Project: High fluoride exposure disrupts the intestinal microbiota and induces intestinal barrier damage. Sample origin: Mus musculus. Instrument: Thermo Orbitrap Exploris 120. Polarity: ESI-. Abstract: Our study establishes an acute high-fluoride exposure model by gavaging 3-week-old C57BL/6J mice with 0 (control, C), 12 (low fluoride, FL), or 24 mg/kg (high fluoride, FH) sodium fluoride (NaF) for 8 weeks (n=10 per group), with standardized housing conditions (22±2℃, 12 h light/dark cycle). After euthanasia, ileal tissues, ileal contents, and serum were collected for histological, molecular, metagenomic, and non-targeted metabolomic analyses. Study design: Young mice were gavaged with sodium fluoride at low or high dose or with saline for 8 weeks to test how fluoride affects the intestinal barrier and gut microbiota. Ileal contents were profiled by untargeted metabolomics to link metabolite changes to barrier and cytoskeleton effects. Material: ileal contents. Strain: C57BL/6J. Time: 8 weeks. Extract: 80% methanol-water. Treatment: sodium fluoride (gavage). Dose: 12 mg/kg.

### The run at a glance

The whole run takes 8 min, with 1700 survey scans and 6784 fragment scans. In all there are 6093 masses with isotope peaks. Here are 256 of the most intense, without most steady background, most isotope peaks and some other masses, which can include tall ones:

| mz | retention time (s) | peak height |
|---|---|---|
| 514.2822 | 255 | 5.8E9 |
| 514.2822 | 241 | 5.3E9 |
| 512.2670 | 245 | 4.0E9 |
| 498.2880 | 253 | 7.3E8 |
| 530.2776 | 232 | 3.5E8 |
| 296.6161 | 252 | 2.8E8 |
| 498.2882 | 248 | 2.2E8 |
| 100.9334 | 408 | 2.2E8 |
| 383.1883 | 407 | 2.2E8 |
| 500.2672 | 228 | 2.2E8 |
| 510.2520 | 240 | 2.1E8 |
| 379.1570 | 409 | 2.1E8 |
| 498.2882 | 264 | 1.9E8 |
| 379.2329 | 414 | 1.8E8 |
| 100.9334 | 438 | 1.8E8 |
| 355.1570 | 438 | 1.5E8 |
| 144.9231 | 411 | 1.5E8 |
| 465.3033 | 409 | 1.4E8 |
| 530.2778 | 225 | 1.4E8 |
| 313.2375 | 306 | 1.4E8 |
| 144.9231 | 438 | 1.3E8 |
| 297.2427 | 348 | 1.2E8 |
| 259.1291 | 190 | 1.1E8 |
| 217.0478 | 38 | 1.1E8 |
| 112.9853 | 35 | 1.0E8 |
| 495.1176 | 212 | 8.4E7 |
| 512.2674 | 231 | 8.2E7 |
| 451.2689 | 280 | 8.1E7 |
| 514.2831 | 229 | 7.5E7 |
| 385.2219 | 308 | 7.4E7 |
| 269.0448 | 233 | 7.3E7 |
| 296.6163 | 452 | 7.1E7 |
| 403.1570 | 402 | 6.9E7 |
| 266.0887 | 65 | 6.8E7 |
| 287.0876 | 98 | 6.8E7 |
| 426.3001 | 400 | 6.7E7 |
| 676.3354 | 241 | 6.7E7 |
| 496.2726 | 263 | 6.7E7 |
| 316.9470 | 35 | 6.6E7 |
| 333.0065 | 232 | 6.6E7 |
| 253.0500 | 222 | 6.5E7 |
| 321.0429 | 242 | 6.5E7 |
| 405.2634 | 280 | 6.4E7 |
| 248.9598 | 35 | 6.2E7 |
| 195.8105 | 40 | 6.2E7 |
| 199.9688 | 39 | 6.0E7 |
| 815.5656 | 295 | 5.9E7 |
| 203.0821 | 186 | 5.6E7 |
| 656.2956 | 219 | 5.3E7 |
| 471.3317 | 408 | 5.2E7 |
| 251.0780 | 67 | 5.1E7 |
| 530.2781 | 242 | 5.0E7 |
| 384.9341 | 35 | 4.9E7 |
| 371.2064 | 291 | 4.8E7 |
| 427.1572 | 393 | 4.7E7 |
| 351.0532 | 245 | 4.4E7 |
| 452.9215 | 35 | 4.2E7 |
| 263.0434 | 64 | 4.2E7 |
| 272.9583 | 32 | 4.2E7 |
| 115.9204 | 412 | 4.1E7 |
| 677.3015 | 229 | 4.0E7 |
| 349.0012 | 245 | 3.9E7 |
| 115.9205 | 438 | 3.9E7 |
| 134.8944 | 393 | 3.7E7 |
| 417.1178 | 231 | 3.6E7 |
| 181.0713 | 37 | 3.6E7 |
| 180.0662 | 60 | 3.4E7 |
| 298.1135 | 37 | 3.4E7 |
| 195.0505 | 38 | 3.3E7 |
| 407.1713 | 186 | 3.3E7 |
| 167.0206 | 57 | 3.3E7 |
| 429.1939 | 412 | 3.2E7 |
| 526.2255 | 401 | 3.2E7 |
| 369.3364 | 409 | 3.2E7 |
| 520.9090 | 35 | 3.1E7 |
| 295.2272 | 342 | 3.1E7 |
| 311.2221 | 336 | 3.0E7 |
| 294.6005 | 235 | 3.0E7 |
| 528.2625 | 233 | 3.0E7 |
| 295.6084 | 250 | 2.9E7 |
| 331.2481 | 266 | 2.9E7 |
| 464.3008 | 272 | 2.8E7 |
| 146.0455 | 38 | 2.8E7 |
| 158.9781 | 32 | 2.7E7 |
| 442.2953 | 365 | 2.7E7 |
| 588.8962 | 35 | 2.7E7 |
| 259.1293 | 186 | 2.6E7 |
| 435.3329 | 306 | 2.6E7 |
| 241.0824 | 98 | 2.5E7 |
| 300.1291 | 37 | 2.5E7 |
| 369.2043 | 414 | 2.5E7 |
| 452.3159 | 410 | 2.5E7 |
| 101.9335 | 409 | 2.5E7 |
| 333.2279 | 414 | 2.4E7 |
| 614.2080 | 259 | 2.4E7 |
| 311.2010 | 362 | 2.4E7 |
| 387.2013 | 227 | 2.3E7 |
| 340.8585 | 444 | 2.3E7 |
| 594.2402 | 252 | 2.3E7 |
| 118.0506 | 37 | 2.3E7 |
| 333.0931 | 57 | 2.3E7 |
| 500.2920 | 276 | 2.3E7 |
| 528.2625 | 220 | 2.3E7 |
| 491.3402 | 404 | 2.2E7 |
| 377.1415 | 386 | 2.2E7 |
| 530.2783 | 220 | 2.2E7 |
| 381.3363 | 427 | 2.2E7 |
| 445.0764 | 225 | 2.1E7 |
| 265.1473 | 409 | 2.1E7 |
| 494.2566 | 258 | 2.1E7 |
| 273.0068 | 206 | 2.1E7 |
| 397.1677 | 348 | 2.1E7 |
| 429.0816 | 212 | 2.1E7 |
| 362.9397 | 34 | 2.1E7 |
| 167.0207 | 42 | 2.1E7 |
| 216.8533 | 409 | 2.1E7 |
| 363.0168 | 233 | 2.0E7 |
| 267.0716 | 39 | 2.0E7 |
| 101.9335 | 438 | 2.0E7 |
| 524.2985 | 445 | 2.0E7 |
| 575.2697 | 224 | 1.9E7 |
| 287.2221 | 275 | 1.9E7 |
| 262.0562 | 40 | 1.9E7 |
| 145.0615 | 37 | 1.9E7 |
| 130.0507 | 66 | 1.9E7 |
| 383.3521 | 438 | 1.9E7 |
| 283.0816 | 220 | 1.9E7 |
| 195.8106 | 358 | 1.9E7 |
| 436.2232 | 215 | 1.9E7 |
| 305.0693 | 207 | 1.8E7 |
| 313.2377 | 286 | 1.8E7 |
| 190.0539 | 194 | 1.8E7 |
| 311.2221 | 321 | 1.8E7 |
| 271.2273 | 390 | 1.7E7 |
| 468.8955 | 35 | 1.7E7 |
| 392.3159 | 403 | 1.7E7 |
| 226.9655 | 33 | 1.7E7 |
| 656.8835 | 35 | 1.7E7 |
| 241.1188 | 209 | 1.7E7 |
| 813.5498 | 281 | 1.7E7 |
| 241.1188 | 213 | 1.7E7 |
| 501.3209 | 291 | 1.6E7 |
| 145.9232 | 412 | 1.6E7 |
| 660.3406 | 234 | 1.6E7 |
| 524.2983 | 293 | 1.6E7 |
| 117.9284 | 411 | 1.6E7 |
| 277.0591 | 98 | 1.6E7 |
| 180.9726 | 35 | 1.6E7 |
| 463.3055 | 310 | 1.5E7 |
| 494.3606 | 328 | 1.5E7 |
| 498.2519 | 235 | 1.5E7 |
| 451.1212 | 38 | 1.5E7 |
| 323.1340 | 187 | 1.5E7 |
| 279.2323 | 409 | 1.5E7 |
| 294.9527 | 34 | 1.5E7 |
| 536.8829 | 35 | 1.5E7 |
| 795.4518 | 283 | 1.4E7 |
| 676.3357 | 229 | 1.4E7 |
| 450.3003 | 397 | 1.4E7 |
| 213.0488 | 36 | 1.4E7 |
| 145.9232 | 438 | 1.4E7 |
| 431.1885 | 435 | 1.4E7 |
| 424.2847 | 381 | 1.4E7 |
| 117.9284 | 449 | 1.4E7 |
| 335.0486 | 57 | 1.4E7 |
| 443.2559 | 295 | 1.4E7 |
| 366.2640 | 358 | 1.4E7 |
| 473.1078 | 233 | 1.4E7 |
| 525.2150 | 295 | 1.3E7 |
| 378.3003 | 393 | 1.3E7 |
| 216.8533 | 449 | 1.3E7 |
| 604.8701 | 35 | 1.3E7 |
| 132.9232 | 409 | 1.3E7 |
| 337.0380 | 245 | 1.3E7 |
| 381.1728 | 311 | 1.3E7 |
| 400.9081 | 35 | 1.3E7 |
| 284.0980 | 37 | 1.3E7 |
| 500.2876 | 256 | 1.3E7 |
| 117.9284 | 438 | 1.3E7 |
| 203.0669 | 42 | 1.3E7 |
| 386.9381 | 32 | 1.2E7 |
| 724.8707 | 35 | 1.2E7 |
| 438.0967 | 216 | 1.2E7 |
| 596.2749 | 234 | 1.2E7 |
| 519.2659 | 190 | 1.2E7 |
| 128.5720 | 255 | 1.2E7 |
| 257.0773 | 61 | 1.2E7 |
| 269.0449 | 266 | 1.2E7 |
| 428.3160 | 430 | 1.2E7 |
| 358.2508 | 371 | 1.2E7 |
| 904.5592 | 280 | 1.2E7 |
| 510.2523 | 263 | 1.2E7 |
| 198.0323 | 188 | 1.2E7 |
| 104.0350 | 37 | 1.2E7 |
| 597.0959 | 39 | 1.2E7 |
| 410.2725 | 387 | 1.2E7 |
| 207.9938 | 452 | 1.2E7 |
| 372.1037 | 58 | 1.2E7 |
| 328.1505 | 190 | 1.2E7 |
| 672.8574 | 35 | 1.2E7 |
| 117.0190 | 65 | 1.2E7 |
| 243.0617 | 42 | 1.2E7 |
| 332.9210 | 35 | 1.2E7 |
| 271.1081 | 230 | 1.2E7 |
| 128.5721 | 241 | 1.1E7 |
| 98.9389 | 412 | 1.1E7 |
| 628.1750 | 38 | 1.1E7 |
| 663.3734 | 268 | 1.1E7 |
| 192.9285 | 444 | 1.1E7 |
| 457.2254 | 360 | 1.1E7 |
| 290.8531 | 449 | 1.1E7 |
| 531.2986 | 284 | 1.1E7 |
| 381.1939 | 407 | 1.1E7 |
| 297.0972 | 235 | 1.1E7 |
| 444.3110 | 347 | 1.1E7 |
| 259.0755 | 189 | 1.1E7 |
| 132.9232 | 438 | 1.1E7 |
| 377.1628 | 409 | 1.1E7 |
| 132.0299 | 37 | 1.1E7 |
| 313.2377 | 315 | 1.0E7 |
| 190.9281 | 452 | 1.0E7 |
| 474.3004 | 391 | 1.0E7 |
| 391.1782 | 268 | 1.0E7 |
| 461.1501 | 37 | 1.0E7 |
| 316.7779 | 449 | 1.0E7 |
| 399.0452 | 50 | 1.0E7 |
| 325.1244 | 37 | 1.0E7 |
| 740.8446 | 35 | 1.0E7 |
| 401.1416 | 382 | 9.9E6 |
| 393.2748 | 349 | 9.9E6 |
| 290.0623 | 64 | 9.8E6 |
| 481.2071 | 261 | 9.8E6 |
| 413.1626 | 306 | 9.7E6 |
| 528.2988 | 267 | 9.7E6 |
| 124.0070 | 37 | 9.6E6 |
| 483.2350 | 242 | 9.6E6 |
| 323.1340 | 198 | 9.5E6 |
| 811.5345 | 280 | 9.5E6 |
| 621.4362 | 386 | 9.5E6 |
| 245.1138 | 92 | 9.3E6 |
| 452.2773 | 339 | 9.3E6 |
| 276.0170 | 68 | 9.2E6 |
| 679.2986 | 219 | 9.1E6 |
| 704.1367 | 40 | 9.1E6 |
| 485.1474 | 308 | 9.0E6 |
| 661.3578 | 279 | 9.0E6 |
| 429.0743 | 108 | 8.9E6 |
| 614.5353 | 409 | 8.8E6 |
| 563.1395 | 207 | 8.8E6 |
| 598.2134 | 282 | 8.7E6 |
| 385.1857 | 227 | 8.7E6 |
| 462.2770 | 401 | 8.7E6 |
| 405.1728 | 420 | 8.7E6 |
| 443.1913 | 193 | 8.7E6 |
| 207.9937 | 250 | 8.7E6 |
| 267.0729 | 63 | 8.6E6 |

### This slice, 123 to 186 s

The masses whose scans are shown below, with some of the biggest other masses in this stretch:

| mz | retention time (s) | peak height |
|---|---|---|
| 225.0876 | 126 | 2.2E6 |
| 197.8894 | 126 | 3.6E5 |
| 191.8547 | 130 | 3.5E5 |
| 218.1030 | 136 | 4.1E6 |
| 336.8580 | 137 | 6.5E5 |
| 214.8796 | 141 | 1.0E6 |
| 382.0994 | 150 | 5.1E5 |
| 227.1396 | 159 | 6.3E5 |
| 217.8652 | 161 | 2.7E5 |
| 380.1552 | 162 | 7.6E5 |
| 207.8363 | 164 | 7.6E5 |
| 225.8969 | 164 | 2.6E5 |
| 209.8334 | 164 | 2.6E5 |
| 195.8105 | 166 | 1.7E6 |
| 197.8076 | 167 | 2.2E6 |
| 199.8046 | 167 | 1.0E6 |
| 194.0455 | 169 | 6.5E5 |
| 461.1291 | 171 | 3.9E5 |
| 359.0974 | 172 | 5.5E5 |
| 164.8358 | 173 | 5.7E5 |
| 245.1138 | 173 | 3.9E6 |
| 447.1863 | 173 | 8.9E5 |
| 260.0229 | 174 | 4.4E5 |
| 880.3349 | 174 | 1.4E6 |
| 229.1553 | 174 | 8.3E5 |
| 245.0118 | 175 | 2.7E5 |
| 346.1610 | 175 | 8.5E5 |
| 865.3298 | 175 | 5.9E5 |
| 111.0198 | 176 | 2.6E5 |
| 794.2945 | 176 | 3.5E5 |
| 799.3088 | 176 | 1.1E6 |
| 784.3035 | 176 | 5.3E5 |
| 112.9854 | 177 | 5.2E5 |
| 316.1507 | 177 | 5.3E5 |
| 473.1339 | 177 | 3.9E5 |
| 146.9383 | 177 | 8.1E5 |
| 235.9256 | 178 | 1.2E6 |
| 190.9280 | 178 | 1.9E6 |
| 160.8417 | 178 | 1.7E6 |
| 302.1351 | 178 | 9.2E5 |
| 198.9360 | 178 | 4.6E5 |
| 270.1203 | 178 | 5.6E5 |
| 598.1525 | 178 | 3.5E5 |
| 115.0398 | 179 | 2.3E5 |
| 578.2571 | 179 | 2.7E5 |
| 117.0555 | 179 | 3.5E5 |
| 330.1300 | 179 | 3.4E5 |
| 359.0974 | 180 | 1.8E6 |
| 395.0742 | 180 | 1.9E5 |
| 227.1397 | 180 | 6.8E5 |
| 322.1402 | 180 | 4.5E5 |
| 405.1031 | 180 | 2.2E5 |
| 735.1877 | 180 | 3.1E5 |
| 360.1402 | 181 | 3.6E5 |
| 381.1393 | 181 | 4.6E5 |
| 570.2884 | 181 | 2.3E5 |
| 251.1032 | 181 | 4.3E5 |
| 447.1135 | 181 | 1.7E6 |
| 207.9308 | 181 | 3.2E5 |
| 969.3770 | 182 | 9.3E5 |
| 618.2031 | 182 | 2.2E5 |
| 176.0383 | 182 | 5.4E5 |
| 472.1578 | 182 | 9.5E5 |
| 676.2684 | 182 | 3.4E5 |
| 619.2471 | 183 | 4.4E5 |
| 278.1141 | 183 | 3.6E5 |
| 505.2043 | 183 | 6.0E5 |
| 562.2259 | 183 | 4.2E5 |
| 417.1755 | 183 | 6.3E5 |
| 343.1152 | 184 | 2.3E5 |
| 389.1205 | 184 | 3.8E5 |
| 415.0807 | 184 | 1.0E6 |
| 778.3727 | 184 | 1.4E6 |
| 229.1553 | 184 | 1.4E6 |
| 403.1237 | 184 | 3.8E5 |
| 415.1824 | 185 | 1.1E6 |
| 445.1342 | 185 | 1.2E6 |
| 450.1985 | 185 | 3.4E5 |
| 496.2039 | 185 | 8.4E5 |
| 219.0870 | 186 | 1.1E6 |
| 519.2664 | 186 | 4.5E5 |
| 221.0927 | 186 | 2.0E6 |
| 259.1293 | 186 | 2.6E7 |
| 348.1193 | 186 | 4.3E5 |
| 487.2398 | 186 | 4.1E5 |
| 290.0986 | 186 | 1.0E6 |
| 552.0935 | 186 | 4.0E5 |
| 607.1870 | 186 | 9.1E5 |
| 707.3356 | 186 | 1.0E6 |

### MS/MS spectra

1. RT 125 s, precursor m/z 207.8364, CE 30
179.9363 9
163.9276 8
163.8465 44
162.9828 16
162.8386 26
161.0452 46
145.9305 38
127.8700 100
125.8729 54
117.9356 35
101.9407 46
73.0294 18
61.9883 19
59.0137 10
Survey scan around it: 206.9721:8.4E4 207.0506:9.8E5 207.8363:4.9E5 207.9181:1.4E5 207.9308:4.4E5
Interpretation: Reads as inorganic or metal-containing ion. The spectrum may be mixed.

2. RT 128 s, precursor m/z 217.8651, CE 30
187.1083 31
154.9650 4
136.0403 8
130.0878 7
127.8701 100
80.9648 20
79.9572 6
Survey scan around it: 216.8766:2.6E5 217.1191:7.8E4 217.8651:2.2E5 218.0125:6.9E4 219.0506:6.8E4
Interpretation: Reads as inorganic or metal-containing ion.

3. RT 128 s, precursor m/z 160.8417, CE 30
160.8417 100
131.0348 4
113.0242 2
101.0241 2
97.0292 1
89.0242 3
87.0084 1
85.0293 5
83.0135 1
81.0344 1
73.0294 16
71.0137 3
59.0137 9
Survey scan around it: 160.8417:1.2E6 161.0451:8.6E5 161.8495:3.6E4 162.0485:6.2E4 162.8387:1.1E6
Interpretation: No formula scored well. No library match.

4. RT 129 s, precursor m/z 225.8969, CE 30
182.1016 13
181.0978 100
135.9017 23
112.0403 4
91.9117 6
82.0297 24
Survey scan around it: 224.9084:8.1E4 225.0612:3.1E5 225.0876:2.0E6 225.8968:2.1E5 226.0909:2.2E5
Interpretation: Reads as inorganic or metal-containing ion. A better scan would help confirm this. The spectrum may be mixed.

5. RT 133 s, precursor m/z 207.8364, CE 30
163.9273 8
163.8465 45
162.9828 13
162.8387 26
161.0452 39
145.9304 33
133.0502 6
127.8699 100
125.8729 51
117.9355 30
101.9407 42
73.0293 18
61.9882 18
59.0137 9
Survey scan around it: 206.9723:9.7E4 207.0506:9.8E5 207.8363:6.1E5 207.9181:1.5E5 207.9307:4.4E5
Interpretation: Reads as inorganic or metal-containing ion. The spectrum may be mixed.

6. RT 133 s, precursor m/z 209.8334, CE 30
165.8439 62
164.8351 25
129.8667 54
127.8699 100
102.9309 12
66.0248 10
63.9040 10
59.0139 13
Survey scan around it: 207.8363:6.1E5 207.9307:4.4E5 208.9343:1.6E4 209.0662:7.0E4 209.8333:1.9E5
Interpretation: Reads as inorganic or metal-containing ion.

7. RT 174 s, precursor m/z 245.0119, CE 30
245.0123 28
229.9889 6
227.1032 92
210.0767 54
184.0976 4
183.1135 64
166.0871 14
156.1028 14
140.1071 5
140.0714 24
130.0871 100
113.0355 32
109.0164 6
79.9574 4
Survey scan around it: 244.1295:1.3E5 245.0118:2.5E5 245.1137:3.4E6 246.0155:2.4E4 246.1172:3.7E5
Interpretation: No formula scored well. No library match. The spectrum may be mixed.

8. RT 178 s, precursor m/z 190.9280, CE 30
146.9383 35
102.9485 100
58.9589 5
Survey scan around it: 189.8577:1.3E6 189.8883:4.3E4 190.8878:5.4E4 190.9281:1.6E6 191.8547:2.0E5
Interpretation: Reads as inorganic or metal-containing ion.

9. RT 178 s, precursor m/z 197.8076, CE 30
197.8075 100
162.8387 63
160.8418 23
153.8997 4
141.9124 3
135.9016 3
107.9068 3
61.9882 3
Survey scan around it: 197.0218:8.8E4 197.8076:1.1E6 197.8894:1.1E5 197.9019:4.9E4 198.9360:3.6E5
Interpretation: Reads as inorganic or metal-containing ion. A better scan would help confirm this.

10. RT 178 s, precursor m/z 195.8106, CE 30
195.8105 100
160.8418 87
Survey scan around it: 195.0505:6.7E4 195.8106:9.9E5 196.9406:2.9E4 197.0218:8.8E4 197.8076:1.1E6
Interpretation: Reads as inorganic or metal-containing ion.

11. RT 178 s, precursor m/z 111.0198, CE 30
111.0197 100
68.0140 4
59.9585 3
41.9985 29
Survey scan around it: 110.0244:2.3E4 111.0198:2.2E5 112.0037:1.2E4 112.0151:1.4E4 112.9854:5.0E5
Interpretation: Likely formula C4H4N2O2 ([M-H]-, ion C4H3N2O2-).
Fragment ions:
  41.9985 = CNO- (C3H3NO lost)
  68.0140 = C3H2NO- (HNCO lost)
  111.0197 = C4H3N2O2- precursor
Ranked candidates for C4H4N2O2 [M-H]-:
  Uracil, O=c1cc[nH]c(=O)[nH]1 0.48
  4-hydroxy-1H-pyrimidin-6-one, O=c1cc(O)nc[nH]1 0.11
  Cellocidin, NC(=O)C#CC(N)=O 0.09
  not listed 0.32

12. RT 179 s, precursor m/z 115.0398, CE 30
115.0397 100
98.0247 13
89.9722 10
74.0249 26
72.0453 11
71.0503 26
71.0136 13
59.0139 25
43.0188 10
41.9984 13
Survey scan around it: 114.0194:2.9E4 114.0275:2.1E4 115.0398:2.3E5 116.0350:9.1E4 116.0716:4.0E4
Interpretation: Likely formula C5H8O3 ([M-H]-, ion C5H7O3-). Class: Fatty Acyls.
Fragment ions:
  43.0188 = C2H3O- (C3H4O2 lost)
  59.0139 = C2H3O2- (C3H4O lost)
  71.0136 = C3H3O2- (C2H4O lost)
  71.0503 = C4H7O- (CO2 lost)
  115.0397 = C5H7O3- precursor
Ranked candidates for C5H8O3 [M-H]-:
  5-oxopentanoate, O=CCCCC(=O)O 0.56
  Levulinic acid, CC(=O)CCC(=O)O 0.04
  not listed 0.40

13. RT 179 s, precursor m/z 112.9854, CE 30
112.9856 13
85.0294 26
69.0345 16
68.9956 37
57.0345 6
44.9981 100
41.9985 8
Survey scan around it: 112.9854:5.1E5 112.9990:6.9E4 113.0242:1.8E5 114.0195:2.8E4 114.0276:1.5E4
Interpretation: Likely formula C2HF3O2 ([M-H]-, ion C2F3O2-). Some main peaks are unassigned, so the spectrum may be mixed.

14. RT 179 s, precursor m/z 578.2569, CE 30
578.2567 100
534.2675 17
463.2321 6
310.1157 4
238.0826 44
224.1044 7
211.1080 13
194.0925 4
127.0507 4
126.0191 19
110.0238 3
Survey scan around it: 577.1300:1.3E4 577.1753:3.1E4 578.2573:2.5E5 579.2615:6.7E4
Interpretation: Losses from the precursor: CO2 to 534.2675. No formula scored well. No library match.

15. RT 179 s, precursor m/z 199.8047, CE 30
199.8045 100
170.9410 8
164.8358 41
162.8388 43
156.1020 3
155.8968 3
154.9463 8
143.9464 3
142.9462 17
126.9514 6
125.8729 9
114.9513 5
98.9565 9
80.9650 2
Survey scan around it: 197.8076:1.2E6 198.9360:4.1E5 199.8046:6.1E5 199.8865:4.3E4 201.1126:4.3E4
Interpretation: Reads as inorganic or metal-containing ion.

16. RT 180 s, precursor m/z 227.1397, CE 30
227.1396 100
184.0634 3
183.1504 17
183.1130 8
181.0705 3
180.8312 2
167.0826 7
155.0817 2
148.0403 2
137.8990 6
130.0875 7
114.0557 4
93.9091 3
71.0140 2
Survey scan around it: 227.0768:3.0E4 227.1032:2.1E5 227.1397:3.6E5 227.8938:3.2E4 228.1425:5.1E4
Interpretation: [M-H]- of C11H20N2O3; a weak lead is Pro-ile, CCC(C)C(NC(=O)C1CCCN1)C(=O)O or something close to it. Class: Carboxylic acids and derivatives.
Fragment ions:
  71.0140 = C3H3O2- (C8H16N2O lost)
  114.0557 = C5H8NO2- (C6H11NO lost)
  130.0875 = C6H12NO2- (C5H7NO lost)
  155.0817 = C7H11N2O2- (C4H8O lost)
  167.0826 = C8H11N2O2- (C3H8O lost)
  183.1130 = C9H15N2O2- (C2H4O lost)
  183.1504 = C10H19N2O- (CO2 lost)
  227.1396 = C11H19N2O3- precursor

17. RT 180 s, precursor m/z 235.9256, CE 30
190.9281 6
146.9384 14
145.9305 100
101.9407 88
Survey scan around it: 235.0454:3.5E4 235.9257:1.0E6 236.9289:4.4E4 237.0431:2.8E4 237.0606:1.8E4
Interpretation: Reads as inorganic or metal-containing ion.

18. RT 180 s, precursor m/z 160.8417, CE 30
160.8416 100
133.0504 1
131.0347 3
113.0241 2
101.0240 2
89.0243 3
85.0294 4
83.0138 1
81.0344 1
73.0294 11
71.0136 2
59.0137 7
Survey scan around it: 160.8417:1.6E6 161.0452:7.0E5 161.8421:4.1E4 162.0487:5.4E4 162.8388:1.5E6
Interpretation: No formula scored well. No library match.

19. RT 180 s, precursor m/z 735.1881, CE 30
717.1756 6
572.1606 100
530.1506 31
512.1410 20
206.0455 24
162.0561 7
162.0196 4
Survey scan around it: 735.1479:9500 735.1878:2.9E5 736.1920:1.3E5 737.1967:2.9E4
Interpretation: Tentative formulas, best first: C32H35N2O18-, score 0.19; C40H30F3N4O5S-, score 0.09. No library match.

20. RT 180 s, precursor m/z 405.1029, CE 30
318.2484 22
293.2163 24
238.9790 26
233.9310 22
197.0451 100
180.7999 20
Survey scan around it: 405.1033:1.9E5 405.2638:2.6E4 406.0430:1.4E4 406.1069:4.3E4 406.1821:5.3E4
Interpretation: Ion formula probably C16H21O12-.

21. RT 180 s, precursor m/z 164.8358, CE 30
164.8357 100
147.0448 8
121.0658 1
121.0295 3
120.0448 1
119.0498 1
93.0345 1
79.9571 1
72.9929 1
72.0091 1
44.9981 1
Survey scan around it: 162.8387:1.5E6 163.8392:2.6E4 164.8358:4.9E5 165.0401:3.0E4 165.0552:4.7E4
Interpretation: No formula scored well. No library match.

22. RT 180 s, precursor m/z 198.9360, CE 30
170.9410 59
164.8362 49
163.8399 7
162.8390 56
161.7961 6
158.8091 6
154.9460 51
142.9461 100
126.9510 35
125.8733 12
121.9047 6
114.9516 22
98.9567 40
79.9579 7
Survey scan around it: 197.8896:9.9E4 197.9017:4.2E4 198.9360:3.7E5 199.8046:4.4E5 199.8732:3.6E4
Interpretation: Reads as inorganic or metal-containing ion.

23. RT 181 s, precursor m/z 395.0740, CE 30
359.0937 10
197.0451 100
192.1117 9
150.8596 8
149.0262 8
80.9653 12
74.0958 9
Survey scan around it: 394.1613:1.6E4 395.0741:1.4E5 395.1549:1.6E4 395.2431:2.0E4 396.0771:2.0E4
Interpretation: Appears at about the same time as scan 20, and the two masses fit one molecule, C15H20O10, as [M+HCOO]- there and [M+Cl]- here. The ion is then C15H20ClO10-.
Fragment ions:
  197.0451 = C9H9O5- (C6H11ClO5 lost)

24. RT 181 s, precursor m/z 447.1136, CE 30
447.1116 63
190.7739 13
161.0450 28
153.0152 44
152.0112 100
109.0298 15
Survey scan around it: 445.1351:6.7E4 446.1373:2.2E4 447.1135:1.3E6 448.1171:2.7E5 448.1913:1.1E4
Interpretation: Likely formula C18H24O13 ([M-H]-, ion C18H23O13-).
Fragment ions:
  109.0298 = C6H5O2-
  152.0112 = C7H4O4-•
  161.0450 = C6H9O5-
  447.1116 = C18H23O13- precursor
Ranked candidates for C18H24O13 [M-H]-:
  O=C(O)c1ccc(OC2OC(COC3OCC(O)C(O)C3O)C(O)C(O)C2O)c(O)c1 0.28
  O=C(O)c1cc(OC2OC(CO)C(O)C(O)C2OC2OCC(O)(CO)C2O)ccc1O 0.07
  O=C(O)c1ccc(O)c(OC2OCC(OC3OC(CO)C(O)C(O)C3O)C(O)C2O)c1 (in silico) 0.03
  not listed 0.62

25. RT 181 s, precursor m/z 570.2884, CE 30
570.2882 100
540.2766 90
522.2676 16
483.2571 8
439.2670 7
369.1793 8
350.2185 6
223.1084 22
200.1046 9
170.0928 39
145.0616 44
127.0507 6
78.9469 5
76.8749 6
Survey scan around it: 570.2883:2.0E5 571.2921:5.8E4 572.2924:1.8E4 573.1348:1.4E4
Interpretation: No formula scored well. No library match.

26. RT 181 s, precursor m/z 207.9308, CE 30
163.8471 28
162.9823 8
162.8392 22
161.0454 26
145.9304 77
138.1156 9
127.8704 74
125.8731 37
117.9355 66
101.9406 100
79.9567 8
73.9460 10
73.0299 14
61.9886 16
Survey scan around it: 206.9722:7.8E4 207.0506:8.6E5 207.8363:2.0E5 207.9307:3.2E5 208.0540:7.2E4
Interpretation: Reads as inorganic or metal-containing ion. The spectrum may be mixed.

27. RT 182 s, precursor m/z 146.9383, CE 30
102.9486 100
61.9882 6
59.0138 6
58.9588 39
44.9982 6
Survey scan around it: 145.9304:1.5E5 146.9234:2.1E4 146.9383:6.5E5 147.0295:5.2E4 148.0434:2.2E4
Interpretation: Likely iron adduct ion: FeC2H3O4-.

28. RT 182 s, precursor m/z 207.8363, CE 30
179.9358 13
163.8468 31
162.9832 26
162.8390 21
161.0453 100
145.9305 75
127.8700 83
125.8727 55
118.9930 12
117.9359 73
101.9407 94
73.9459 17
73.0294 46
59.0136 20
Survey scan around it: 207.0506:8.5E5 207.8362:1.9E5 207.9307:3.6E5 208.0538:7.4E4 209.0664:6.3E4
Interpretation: Reads as inorganic or metal-containing ion. The spectrum may be mixed.

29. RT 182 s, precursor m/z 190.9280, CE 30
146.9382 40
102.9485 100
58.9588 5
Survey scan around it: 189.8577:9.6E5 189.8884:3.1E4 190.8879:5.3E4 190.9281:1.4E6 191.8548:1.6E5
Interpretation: Reads as inorganic or metal-containing ion.

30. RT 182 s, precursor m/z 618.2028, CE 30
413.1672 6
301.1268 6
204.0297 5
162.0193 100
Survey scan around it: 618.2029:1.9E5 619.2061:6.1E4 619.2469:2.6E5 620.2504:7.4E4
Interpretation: Tentative formulas, best first: C27H40NO11S2-, score 0.12. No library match.

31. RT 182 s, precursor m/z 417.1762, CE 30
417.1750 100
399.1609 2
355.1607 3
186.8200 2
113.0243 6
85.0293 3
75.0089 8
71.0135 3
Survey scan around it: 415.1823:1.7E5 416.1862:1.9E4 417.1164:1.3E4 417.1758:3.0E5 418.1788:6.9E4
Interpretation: Likely formula C19H30O10 ([M-H]-, ion C19H29O10-).
Fragment ions:
  71.0135 = C3H3O2-
  75.0089 = C2H3O3-
  85.0293 = C4H5O2-
  113.0243 = C5H5O3-
  417.1750 = C19H29O10- precursor

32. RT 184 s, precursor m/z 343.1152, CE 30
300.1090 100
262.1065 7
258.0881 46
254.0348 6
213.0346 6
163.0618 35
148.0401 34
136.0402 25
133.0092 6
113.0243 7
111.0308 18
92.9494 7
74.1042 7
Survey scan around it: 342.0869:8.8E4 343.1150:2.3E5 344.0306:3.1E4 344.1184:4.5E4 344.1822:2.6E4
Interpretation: Tentatively Nc1nc2c(c(=O)[nH]1)N(C=O)C(CNc1ccc(C(=O)O)cc1)CN2 (C15H16N6O4, [M-H]-).
Fragment ions:
  113.0243 = C5H5O3-
  136.0402 = C7H6NO2-
  148.0401 = C8H6NO2- (C7H9N5O2 lost)
  163.0618 = C7H7N4O- (C8H8N2O3 lost)
  258.0881 = C13H12N3O3- (C2H3N3O lost)
  300.1090 = C14H14N5O3- (HNCO lost)
Ranked candidates for C15H16N6O4 [M-H]-:
  Nc1nc2c(c(=O)[nH]1)N(C=O)C(CNc1ccc(C(=O)O)cc1)CN2 0.51
  Nc1nc2c(c(=O)[nH]1)NC(CN(C=O)c1ccc(C(=O)O)cc1)CN2 0.04
  not listed 0.45

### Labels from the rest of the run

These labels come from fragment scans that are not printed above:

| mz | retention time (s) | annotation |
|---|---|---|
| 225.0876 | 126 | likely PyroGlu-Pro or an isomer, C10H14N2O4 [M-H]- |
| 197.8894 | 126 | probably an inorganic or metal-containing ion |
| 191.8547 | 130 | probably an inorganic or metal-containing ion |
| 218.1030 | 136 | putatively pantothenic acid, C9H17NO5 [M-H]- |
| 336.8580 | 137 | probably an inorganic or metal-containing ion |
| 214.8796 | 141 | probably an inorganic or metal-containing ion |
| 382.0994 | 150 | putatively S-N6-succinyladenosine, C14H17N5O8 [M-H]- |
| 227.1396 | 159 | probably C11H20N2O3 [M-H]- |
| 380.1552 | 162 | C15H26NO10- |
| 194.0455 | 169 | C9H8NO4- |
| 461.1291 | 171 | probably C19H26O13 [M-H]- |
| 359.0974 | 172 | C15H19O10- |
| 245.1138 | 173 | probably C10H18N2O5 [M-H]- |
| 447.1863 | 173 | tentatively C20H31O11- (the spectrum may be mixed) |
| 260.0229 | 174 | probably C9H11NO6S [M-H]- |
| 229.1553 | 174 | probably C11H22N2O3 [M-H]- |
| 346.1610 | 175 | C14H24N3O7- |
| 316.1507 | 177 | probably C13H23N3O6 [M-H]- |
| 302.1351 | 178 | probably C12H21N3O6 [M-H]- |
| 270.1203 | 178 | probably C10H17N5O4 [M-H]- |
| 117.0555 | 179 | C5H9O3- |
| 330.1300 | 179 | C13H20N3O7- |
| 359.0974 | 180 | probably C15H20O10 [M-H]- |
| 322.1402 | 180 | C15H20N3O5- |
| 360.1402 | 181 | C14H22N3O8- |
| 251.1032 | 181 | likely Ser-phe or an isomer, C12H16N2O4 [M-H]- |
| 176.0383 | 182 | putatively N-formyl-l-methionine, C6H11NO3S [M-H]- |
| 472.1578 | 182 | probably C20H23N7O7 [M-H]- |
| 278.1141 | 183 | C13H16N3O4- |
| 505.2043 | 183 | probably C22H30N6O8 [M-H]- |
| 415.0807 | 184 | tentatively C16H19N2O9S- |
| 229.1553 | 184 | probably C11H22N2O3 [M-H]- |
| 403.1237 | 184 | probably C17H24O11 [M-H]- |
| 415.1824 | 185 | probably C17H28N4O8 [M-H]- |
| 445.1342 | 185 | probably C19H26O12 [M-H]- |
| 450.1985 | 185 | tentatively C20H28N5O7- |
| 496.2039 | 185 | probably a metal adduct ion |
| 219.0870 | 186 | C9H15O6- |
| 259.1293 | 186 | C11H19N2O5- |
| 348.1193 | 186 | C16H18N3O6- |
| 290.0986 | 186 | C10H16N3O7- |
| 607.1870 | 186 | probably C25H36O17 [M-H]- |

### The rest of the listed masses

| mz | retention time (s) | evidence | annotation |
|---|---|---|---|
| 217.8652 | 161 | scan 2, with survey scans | probably an isotope peak of 215.8681 |
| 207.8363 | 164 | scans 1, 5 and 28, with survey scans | probably an isotope peak of 205.8393 |
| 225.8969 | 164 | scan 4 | probably an inorganic or metal-containing ion |
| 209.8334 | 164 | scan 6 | probably an inorganic or metal-containing ion |
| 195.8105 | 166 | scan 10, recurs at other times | probably an inorganic or metal-containing ion (perhaps background, or a peak's tail) |
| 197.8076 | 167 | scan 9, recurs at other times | probably an inorganic or metal-containing ion (perhaps background, or a peak's tail) |
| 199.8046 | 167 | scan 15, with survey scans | probably an isotope peak of 197.8076 |
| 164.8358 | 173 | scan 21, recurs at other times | unassigned (perhaps background, or a peak's tail) |
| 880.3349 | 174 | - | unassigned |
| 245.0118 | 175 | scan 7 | unassigned |
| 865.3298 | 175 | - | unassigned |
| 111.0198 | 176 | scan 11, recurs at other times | probably C4H4N2O2 [M-H]- (perhaps background, or a peak's tail) |
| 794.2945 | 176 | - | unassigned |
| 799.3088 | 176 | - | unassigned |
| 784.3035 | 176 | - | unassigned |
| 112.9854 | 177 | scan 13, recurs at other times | probably C2HF3O2 [M-H]- (the spectrum may be mixed) (perhaps background, or a peak's tail) |
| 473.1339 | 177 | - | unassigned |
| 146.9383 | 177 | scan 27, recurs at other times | probably an iron adduct ion (perhaps background, or a peak's tail) |
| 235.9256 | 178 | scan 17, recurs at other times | probably an inorganic or metal-containing ion (perhaps background, or a peak's tail) |
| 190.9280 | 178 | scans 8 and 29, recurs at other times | probably an inorganic or metal-containing ion (perhaps background, or a peak's tail) |
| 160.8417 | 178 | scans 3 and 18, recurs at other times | unassigned (perhaps background, or a peak's tail) |
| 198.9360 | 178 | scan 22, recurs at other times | probably an inorganic or metal-containing ion (perhaps background, or a peak's tail) |
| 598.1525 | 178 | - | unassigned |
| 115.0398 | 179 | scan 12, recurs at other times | probably C5H8O3 [M-H]- (perhaps background, or a peak's tail) |
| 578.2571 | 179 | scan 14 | unassigned |
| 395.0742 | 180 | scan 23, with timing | probably [M+Cl]- of the molecule that gives 359.0974 (C15H20O10) |
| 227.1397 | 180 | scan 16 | tentatively Pro-ile or an isomer, C11H20N2O3 [M-H]- |
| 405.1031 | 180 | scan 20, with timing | probably [M+HCOO]- of the molecule that gives 359.0974 (C15H20O10) |
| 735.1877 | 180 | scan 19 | unassigned |
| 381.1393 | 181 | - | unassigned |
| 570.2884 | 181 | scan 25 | unassigned |
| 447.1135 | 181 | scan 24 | probably C18H24O13 [M-H]- |
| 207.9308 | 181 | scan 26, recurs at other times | probably an inorganic or metal-containing ion (perhaps background, or a peak's tail) |
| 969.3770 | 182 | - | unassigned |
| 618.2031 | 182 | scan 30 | unassigned |
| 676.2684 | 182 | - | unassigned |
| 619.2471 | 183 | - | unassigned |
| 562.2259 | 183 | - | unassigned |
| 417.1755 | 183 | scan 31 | probably C19H30O10 [M-H]- |
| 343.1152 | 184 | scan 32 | tentatively Nc1nc2c(c(=O)[nH]1)N(C=O)C(CNc1ccc(C(=O)O)cc1)CN2, C15H16N6O4 [M-H]- |
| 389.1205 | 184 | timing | probably [M+HCOO]- of the molecule that gives 343.1152 (C15H16N6O4) |
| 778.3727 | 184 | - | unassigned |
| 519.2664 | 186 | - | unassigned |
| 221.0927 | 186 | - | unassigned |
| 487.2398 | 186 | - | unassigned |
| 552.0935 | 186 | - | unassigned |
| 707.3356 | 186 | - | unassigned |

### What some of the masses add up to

- At 180 s, 3 masses probably come from one molecule, C15H20O10: 359.0974 [M-H]-, 405.1031 [M+HCOO]- and 395.0742 [M+Cl]-.
- At 184 s, 2 masses probably come from one molecule, tentatively Nc1nc2c(c(=O)[nH]1)N(C=O)C(CNc1ccc(C(=O)O)cc1)CN2 (C15H16N6O4): 343.1152 [M-H]- and 389.1205 [M+HCOO]-.